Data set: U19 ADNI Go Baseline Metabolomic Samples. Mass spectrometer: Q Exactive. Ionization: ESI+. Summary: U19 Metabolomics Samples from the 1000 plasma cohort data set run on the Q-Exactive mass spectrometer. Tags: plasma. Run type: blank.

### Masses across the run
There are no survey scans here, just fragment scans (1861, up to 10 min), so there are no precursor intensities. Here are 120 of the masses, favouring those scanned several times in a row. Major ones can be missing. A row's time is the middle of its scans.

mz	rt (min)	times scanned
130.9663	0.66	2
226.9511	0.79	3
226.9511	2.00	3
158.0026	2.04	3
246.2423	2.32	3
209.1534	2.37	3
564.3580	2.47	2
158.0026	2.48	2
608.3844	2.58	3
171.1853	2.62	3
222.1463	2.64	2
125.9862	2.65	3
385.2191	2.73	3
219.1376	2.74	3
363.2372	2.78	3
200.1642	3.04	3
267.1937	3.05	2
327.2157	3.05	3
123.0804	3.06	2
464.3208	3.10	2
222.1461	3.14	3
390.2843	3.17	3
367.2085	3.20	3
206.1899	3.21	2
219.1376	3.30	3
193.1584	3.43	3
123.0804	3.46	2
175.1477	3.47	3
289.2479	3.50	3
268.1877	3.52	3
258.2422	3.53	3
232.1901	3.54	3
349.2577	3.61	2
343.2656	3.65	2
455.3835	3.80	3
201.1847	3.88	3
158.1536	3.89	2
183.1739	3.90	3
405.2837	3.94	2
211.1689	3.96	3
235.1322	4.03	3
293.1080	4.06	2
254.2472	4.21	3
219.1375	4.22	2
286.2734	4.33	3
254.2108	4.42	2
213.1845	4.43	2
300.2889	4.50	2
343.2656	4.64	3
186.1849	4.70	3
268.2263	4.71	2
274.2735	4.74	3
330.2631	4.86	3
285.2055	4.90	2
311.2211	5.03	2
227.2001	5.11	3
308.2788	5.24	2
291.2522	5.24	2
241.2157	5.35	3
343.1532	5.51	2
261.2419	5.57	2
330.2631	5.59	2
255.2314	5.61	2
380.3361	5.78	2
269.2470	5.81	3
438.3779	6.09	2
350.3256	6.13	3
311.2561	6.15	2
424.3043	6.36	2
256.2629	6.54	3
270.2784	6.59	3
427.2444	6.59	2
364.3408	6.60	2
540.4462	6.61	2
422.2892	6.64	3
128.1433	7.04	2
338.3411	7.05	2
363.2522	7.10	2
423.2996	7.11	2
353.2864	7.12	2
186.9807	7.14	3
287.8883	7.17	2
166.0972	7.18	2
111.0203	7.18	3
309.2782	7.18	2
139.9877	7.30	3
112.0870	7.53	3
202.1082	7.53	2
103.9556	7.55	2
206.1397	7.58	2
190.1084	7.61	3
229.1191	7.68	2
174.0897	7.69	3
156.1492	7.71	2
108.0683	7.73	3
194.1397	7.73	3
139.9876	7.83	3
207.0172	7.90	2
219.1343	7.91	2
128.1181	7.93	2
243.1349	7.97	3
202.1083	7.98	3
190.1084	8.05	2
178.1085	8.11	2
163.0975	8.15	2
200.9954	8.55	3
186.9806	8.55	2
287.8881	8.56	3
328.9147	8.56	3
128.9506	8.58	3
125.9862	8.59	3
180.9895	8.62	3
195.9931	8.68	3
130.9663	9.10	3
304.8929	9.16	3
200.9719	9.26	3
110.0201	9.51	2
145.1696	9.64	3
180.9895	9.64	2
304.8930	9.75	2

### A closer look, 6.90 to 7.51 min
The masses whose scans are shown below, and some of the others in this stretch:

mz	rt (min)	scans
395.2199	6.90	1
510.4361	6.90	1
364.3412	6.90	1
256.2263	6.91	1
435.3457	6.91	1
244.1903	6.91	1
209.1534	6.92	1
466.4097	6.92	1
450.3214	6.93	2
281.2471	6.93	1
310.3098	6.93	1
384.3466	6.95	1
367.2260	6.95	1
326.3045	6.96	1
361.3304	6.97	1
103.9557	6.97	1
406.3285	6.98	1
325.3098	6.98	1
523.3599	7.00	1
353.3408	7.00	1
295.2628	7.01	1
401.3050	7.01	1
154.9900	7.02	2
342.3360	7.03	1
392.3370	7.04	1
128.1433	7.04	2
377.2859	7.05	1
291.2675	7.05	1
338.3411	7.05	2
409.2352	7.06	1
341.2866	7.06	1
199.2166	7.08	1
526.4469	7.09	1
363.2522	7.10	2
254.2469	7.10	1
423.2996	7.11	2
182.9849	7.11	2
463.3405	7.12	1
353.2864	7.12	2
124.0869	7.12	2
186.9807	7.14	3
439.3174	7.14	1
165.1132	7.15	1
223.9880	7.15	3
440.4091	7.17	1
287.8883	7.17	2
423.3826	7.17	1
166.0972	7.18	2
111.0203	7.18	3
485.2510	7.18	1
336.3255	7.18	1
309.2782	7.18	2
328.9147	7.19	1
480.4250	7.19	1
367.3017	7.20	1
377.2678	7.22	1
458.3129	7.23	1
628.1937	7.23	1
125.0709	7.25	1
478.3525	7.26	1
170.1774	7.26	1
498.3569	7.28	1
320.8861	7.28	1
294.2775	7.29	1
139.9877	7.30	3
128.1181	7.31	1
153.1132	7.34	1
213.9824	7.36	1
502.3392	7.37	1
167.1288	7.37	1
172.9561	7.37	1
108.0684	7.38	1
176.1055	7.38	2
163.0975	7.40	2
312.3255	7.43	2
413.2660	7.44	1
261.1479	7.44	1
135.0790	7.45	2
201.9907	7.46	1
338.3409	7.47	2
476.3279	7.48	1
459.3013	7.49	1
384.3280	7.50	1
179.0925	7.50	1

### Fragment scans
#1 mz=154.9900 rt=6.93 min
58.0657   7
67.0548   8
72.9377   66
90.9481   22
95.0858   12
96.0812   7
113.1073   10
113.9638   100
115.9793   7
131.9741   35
Reads as iron adduct ion (FeC4H7N2O+).

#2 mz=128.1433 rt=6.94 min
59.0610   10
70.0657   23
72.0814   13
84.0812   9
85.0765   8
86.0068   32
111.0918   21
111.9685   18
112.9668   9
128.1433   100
Tentative composition C8H18N+. A better scan would help confirm this.

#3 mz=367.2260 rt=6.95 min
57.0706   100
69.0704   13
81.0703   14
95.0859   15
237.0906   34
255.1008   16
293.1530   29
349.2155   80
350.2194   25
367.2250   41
Ion C24H31O3+, likely [M+H]+ of C24H30O3; structure open.
Fragment ions:
367.2250 = precursor
349.2155 = C24H29O2+ loss of H2O
293.1530 = C20H21O2+ loss of C4H10O
237.0906 = C16H13O2+
95.0859 = C7H11+
81.0703 = C6H9+
69.0704 = C5H9+
57.0706 = C4H9+

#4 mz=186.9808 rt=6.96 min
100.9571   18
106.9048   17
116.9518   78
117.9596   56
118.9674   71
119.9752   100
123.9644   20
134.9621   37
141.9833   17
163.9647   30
Likely inorganic or metal-containing ion.

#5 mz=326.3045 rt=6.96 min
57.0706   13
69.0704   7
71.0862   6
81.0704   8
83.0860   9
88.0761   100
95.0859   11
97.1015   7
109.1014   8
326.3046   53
The ion is C20H40NO2+.
Fragment ions:
326.3046 = precursor
109.1014 = C8H13+
97.1015 = C7H13+
95.0859 = C7H11+
88.0761 = C4H10NO+
83.0860 = C6H11+
81.0704 = C6H9+
71.0862 = C5H11+
69.0704 = C5H9+
57.0706 = C4H9+

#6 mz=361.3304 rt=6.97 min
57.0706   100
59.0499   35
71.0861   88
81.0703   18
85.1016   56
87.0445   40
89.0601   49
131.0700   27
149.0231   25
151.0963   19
Tentative composition C21H45O4+.
Fragment ions:
151.0963 = C6H15O4+
131.0700 = C6H11O3+
87.0445 = C4H7O2+
85.1016 = C6H13+
81.0703 = C6H9+
71.0861 = C5H11+
59.0499 = C3H7O+
57.0706 = C4H9+

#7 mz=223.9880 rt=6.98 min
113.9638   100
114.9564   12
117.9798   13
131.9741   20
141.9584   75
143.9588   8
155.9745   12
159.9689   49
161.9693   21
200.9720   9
Likely inorganic or metal-containing ion.

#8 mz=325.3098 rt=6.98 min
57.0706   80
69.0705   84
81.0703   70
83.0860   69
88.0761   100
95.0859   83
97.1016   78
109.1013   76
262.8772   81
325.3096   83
The ion is C21H41O2+.
Fragment ions:
325.3096 = precursor
109.1013 = C8H13+
97.1016 = C7H13+
95.0859 = C7H11+
83.0860 = C6H11+
81.0703 = C6H9+
69.0705 = C5H9+
57.0706 = C4H9+

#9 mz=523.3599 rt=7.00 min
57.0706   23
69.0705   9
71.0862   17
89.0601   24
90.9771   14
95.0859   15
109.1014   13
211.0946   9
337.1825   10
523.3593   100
Tentative composition C28H52NaO7+. Another ion of the same compound would help confirm this.
Fragment ions:
523.3593 = precursor
211.0946 = C9H16NaO4+
109.1014 = C8H13+
95.0859 = C7H11+
71.0862 = C5H11+
69.0705 = C5H9+
57.0706 = C4H9+

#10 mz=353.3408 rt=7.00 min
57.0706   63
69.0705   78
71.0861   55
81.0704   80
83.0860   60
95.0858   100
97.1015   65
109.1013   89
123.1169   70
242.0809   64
Ion C23H45O2+, likely [M+H]+ of C23H44O2; structure open.
Fragment ions:
109.1013 = C8H13+
97.1015 = C7H13+
95.0858 = C7H11+
83.0860 = C6H11+
81.0704 = C6H9+
71.0861 = C5H11+
69.0705 = C5H9+
57.0706 = C4H9+

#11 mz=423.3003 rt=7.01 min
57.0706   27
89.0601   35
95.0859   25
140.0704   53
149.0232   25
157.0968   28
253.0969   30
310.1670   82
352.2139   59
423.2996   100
Low-mass fragments fit 149.0232 C8H5O3+, 140.0704 C7H10NO2+, 95.0859 C7H11+, 89.0601 C4H9O2+. Often a marker: 149.0232 (phthalate), 89.0601 (polyethylene glycol unit); isomers are possible.

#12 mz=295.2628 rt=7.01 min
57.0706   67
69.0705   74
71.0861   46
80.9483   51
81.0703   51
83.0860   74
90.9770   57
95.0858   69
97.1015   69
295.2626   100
The ion is C19H35O2+.
Fragment ions:
295.2626 = precursor
97.1015 = C7H13+
95.0858 = C7H11+
83.0860 = C6H11+
81.0703 = C6H9+
71.0861 = C5H11+
69.0705 = C5H9+
57.0706 = C4H9+

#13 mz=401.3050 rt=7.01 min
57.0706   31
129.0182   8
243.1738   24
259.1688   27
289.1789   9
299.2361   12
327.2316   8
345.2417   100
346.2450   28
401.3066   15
Ion C26H41O3+, likely [M+H]+ of C26H40O3; structure open.
Fragment ions:
401.3066 = precursor
345.2417 = C22H33O3+ loss of C4H8
327.2316 = C22H31O2+ loss of C4H10O
259.1688 = C17H23O2+
243.1738 = C17H23O+
57.0706 = C4H9+

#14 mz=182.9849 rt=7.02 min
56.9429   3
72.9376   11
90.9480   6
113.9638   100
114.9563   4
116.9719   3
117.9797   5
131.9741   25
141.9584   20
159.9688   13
Likely inorganic or metal-containing ion.

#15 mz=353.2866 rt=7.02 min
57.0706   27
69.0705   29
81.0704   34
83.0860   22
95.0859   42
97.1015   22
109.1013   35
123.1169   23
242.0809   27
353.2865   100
Low-mass fragments fit 109.1013 C8H13+, 97.1015 C7H13+, 95.0859 C7H11+, 83.0860 C6H11+, 81.0704 C6H9+.

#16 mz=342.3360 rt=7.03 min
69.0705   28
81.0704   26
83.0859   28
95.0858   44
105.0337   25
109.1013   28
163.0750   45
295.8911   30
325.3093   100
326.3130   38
The ion is C21H44NO2+.

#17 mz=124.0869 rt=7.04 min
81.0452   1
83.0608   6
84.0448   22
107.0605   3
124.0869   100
Ion C6H10N3+, likely [M+H]+ of C6H9N3; structure open.

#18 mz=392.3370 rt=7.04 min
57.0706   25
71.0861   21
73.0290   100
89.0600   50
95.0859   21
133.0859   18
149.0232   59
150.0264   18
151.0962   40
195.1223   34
Ion C21H46NO5+, likely [M+NH4]+ of C21H42O5; structure open.
Chance of each structure for C21H42O5 [M+NH4]+:
CCCCCCCCCCCCCCOCCOCCOCCOC=O (in silico): 0.19
other: 0.81
Fragment ions:
195.1223 = C8H19O5+
151.0962 = C6H15O4+
95.0859 = C7H11+
73.0290 = C3H5O2+
71.0861 = C5H11+
57.0706 = C4H9+

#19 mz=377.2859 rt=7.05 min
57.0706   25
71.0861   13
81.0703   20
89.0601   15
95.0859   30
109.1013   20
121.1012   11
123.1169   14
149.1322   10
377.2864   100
Low-mass fragments fit 149.1322 C11H17+, 109.1013 C8H13+, 95.0859 C7H11+, 89.0601 C4H9O2+, 81.0703 C6H9+, 71.0861 C5H11+. Often a marker: 89.0601 (polyethylene glycol unit); isomers are possible.

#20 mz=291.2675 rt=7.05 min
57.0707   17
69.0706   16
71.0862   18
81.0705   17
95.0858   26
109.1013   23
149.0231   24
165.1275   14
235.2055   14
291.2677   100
The ion is C20H35O+.
Fragment ions:
291.2677 = precursor
235.2055 = C16H27O+ loss of C4H8
165.1275 = C11H17O+
109.1013 = C8H13+
95.0858 = C7H11+
81.0705 = C6H9+
71.0862 = C5H11+
69.0706 = C5H9+
57.0707 = C4H9+

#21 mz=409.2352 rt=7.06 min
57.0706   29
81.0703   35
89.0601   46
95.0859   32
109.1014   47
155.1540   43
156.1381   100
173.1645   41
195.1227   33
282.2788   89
Low-mass fragments fit 173.1645 C9H21N2O+, 156.1381 C9H18NO+, 155.1540 C9H19N2+, 109.1014 C8H13+, 95.0859 C7H11+, 89.0601 C4H9O2+, 81.0703 C6H9+. Often a marker: 89.0601 (polyethylene glycol unit); isomers are possible.

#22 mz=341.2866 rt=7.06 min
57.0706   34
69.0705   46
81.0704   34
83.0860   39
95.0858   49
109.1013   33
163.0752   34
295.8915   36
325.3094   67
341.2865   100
Low-mass fragments fit 109.1013 C8H13+, 95.0858 C7H11+, 83.0860 C6H11+, 81.0704 C6H9+.

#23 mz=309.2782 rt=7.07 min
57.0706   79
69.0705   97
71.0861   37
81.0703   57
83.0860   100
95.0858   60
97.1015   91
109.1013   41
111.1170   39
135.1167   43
The ion is C20H37O2+.
Fragment ions:
111.1170 = C8H15+
109.1013 = C8H13+
97.1015 = C7H13+
95.0858 = C7H11+
83.0860 = C6H11+
81.0703 = C6H9+
71.0861 = C5H11+
69.0705 = C5H9+
57.0706 = C4H9+

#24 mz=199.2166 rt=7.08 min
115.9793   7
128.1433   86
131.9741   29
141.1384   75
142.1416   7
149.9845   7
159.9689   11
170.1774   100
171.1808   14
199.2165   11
Tentative composition C12H27N2+.
Fragment ions:
199.2165 = precursor
141.1384 = C8H17N2+ loss of C4H10
128.1433 = C8H18N+ loss of C4H9N

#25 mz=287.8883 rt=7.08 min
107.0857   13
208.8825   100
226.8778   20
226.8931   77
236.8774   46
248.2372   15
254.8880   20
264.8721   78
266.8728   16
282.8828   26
Likely inorganic or metal-containing ion.

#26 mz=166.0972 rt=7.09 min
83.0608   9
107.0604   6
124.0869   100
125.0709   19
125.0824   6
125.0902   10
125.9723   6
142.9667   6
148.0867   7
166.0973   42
Ion C8H12N3O+, likely [M+H]+ of C8H11N3O; structure open.
Chance of each structure for C8H11N3O [M+H]+:
N-(2,5-dimethylpyrimidin-4-yl)acetamide, CC(=O)Nc1nc(C)ncc1C (in silico): 0.09
CC(=O)Nc1cnc(C)nc1C (in silico): 0.04
CC(=O)Nc1nc(C)cnc1C (in silico): 0.04
other: 0.83
Fragment ions:
166.0973 = precursor
148.0867 = C8H10N3+ loss of H2O
125.0709 = C6H9N2O+ loss of C2H3N
124.0869 = C6H10N3+ loss of C2H2O
107.0604 = C6H7N2+ loss of C2H5NO
83.0608 = C4H7N2+ loss of C4H5NO

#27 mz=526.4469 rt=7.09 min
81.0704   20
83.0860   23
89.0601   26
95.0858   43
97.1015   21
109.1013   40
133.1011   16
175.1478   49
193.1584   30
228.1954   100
Low-mass fragments fit 133.1011 C10H13+, 109.1013 C8H13+, 97.1015 C7H13+, 95.0858 C7H11+, 89.0601 C4H9O2+, 83.0860 C6H11+, 81.0704 C6H9+. Often a marker: 89.0601 (polyethylene glycol unit); isomers are possible.

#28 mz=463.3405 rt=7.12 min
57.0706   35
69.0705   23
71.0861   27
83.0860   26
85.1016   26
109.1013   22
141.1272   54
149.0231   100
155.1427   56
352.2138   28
Tentative composition C28H47O5+.
Fragment ions:
155.1427 = C10H19O+
149.0231 = C8H5O3+
141.1272 = C9H17O+
109.1013 = C8H13+
85.1016 = C6H13+
83.0860 = C6H11+
71.0861 = C5H11+
69.0705 = C5H9+
57.0706 = C4H9+

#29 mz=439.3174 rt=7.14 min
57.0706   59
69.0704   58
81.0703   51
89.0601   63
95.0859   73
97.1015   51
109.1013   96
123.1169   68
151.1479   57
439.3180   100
Low-mass fragments fit 151.1479 C11H19+, 109.1013 C8H13+, 97.1015 C7H13+, 95.0859 C7H11+, 89.0601 C4H9O2+, 81.0703 C6H9+, 69.0704 C5H9+. Often a marker: 89.0601 (polyethylene glycol unit); isomers are possible. Tentative formulas, best first: C22H48O6P+ 0.39.

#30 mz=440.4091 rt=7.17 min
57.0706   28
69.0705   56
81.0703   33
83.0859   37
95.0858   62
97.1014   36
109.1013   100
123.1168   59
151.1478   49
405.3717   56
Ion C27H54NO3+, likely [M+NH4]+ of C27H50O3; structure open.
Fragment ions:
151.1478 = C11H19+
109.1013 = C8H13+
97.1014 = C7H13+
95.0858 = C7H11+
83.0859 = C6H11+
81.0703 = C6H9+
69.0705 = C5H9+
57.0706 = C4H9+

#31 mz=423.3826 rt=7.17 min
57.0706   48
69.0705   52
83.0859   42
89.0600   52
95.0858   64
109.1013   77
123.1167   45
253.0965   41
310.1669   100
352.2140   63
Elutes with scan 30, and the two masses fit one molecule, C27H50O3, as [M+NH4]+ there and [M+H]+ here. The ion is then C27H51O3+.
Fragment ions:
109.1013 = C8H13+
95.0858 = C7H11+
83.0859 = C6H11+
69.0705 = C5H9+
57.0706 = C4H9+

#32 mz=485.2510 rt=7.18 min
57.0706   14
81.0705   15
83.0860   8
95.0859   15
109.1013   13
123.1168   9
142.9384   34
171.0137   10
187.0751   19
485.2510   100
Low-mass fragments fit 109.1013 C8H13+, 95.0859 C7H11+, 83.0860 C6H11+.

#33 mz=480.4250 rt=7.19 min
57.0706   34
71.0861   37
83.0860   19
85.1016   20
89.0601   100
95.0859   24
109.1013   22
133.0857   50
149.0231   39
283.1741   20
Tentatively 2-[2-[2-[2-(2-hexadecoxyethoxy)ethoxy]ethoxy]ethoxy]ethanol, CCCCCCCCCCCCCCCCOCCOCCOCCOCCOCCO or a related isomer (C26H54O6, [M+NH4]+).
Chance of each structure for C26H54O6 [M+NH4]+:
2-[2-[2-[2-(2-hexadecoxyethoxy)ethoxy]ethoxy]ethoxy]ethanol, CCCCCCCCCCCCCCCCOCCOCCOCCOCCOCCO: 0.43
other: 0.57
Fragment ions:
109.1013 = C8H13+
95.0859 = C7H11+
85.1016 = C6H13+
83.0860 = C6H11+
71.0861 = C5H11+
57.0706 = C4H9+

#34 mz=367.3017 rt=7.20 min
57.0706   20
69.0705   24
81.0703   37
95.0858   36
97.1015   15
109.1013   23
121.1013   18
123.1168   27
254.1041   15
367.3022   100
Low-mass fragments fit 109.1013 C8H13+, 97.1015 C7H13+, 95.0858 C7H11+, 81.0703 C6H9+.

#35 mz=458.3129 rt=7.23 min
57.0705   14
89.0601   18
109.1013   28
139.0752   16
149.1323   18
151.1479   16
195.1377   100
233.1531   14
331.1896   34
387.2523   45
Low-mass fragments fit 151.1479 C11H19+, 149.1323 C11H17+, 109.1013 C8H13+, 89.0601 C4H9O2+. Often a marker: 89.0601 (polyethylene glycol unit); isomers are possible.

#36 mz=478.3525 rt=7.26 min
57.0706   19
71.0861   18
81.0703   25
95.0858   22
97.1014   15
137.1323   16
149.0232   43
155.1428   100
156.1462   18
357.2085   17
Low-mass fragments fit 155.1428 C10H19O+, 149.0232 C8H5O3+, 137.1323 C10H17+, 97.1014 C7H13+, 95.0858 C7H11+, 81.0703 C6H9+, 71.0861 C5H11+. Often a marker: 149.0232 (phthalate); isomers are possible.

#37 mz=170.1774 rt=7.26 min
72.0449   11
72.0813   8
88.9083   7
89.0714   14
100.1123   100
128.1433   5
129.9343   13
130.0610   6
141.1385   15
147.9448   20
Low-mass fragments fit 141.1385 C8H17N2+, 128.1433 C8H18N+, 100.1123 C6H14N+.

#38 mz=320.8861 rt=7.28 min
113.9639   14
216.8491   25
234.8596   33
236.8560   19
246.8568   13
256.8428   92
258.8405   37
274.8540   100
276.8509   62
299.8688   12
Likely inorganic or metal-containing ion.

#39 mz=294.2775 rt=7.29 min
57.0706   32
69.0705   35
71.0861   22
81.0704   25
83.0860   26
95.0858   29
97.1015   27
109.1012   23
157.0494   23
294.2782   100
Low-mass fragments fit 109.1012 C8H13+, 97.1015 C7H13+, 95.0858 C7H11+, 83.0860 C6H11+, 81.0704 C6H9+.

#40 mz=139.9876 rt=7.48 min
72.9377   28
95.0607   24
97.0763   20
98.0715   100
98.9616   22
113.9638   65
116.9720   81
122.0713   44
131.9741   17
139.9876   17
Likely inorganic or metal-containing ion. A better scan would help confirm this.

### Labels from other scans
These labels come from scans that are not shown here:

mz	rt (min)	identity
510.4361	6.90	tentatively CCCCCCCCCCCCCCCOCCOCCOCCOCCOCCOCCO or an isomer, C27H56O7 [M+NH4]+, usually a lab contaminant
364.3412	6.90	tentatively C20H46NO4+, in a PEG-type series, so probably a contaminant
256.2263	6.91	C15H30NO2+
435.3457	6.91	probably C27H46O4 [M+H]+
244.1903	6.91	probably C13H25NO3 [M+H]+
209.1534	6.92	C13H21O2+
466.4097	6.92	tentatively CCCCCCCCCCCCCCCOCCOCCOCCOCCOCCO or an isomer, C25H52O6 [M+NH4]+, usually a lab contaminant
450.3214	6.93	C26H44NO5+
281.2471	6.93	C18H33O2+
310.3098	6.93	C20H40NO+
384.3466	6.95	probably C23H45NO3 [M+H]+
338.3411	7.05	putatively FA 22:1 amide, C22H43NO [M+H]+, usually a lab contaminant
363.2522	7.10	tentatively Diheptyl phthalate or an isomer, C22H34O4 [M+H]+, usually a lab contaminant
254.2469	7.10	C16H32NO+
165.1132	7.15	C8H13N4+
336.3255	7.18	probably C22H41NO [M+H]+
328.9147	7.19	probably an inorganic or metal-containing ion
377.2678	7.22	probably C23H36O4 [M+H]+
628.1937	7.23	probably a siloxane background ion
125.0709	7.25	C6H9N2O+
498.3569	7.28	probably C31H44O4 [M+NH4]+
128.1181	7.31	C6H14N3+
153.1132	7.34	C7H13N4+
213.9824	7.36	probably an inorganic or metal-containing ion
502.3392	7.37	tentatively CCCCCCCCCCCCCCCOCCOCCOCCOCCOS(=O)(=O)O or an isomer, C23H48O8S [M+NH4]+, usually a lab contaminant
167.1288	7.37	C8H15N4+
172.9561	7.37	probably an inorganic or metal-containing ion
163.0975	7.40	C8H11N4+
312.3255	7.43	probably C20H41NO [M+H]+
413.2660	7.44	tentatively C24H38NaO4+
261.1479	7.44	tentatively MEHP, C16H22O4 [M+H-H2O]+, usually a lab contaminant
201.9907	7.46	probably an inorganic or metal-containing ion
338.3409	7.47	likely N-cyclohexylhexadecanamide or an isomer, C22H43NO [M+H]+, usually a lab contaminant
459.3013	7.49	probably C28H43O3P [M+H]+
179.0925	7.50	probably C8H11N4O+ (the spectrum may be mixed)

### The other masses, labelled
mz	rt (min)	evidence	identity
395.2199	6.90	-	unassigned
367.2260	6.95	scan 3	probably C24H30O3 [M+H]+
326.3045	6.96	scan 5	C20H40NO2+
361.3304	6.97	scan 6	tentatively C21H45O4+
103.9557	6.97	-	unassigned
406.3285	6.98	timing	probably [M+Na]+ of the molecule that gives 384.3466 (C23H45NO3)
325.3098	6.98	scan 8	C21H41O2+
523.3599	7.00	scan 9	tentatively C28H52NaO7+
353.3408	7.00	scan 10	probably C23H44O2 [M+H]+
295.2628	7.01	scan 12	C19H35O2+
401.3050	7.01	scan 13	probably C26H40O3 [M+H]+
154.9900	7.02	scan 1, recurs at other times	probably an iron adduct ion (perhaps background, or a peak's tail)
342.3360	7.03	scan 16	probably C21H44NO2+
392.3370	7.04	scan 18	probably C21H42O5 [M+NH4]+
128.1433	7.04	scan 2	tentatively C8H18N+
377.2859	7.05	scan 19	unassigned
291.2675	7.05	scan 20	C20H35O+
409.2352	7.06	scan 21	unassigned
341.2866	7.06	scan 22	unassigned
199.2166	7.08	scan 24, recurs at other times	tentatively C12H27N2+ (perhaps background, or a peak's tail)
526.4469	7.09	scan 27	unassigned
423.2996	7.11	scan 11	unassigned
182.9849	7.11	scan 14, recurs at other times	probably an inorganic or metal-containing ion (perhaps background, or a peak's tail)
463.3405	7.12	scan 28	tentatively C28H47O5+
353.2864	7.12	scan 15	unassigned
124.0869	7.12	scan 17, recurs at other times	probably C6H9N3 [M+H]+ (perhaps background, or a peak's tail)
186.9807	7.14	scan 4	probably an inorganic or metal-containing ion
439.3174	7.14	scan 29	unassigned
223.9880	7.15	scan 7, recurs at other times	probably an inorganic or metal-containing ion (perhaps background, or a peak's tail)
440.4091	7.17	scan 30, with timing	probably [M+NH4]+ of the molecule that gives 423.3826 (C27H50O3)
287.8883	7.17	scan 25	probably an inorganic or metal-containing ion
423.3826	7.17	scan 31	probably C27H50O3 [M+H]+
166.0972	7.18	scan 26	probably C8H11N3O [M+H]+
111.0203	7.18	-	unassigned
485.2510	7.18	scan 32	unassigned
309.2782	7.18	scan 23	C20H37O2+
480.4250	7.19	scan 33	tentatively 2-[2-[2-[2-(2-hexadecoxyethoxy)ethoxy]ethoxy]ethoxy]ethanol or an isomer, C26H54O6 [M+NH4]+, usually a lab contaminant
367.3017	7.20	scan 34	unassigned
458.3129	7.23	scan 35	unassigned
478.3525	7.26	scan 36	unassigned
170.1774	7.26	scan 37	unassigned
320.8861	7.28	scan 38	probably an inorganic or metal-containing ion
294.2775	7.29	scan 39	unassigned
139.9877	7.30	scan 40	probably an inorganic or metal-containing ion
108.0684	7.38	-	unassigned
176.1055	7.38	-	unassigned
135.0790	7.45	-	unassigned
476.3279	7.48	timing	probably [M+NH4]+ of the molecule that gives 459.3013 (C28H43O3P)
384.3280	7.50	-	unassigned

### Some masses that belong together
- At 6.95 min, 2 masses probably come from one molecule, C23H45NO3: 384.3466 [M+H]+ and 406.3285 [M+Na]+.
- At 7.17 min, 2 masses probably come from one molecule, C27H50O3: 423.3826 [M+H]+ and 440.4091 [M+NH4]+.
- At 7.49 min, 2 masses probably come from one molecule, C28H43O3P: 459.3013 [M+H]+ and 476.3279 [M+NH4]+.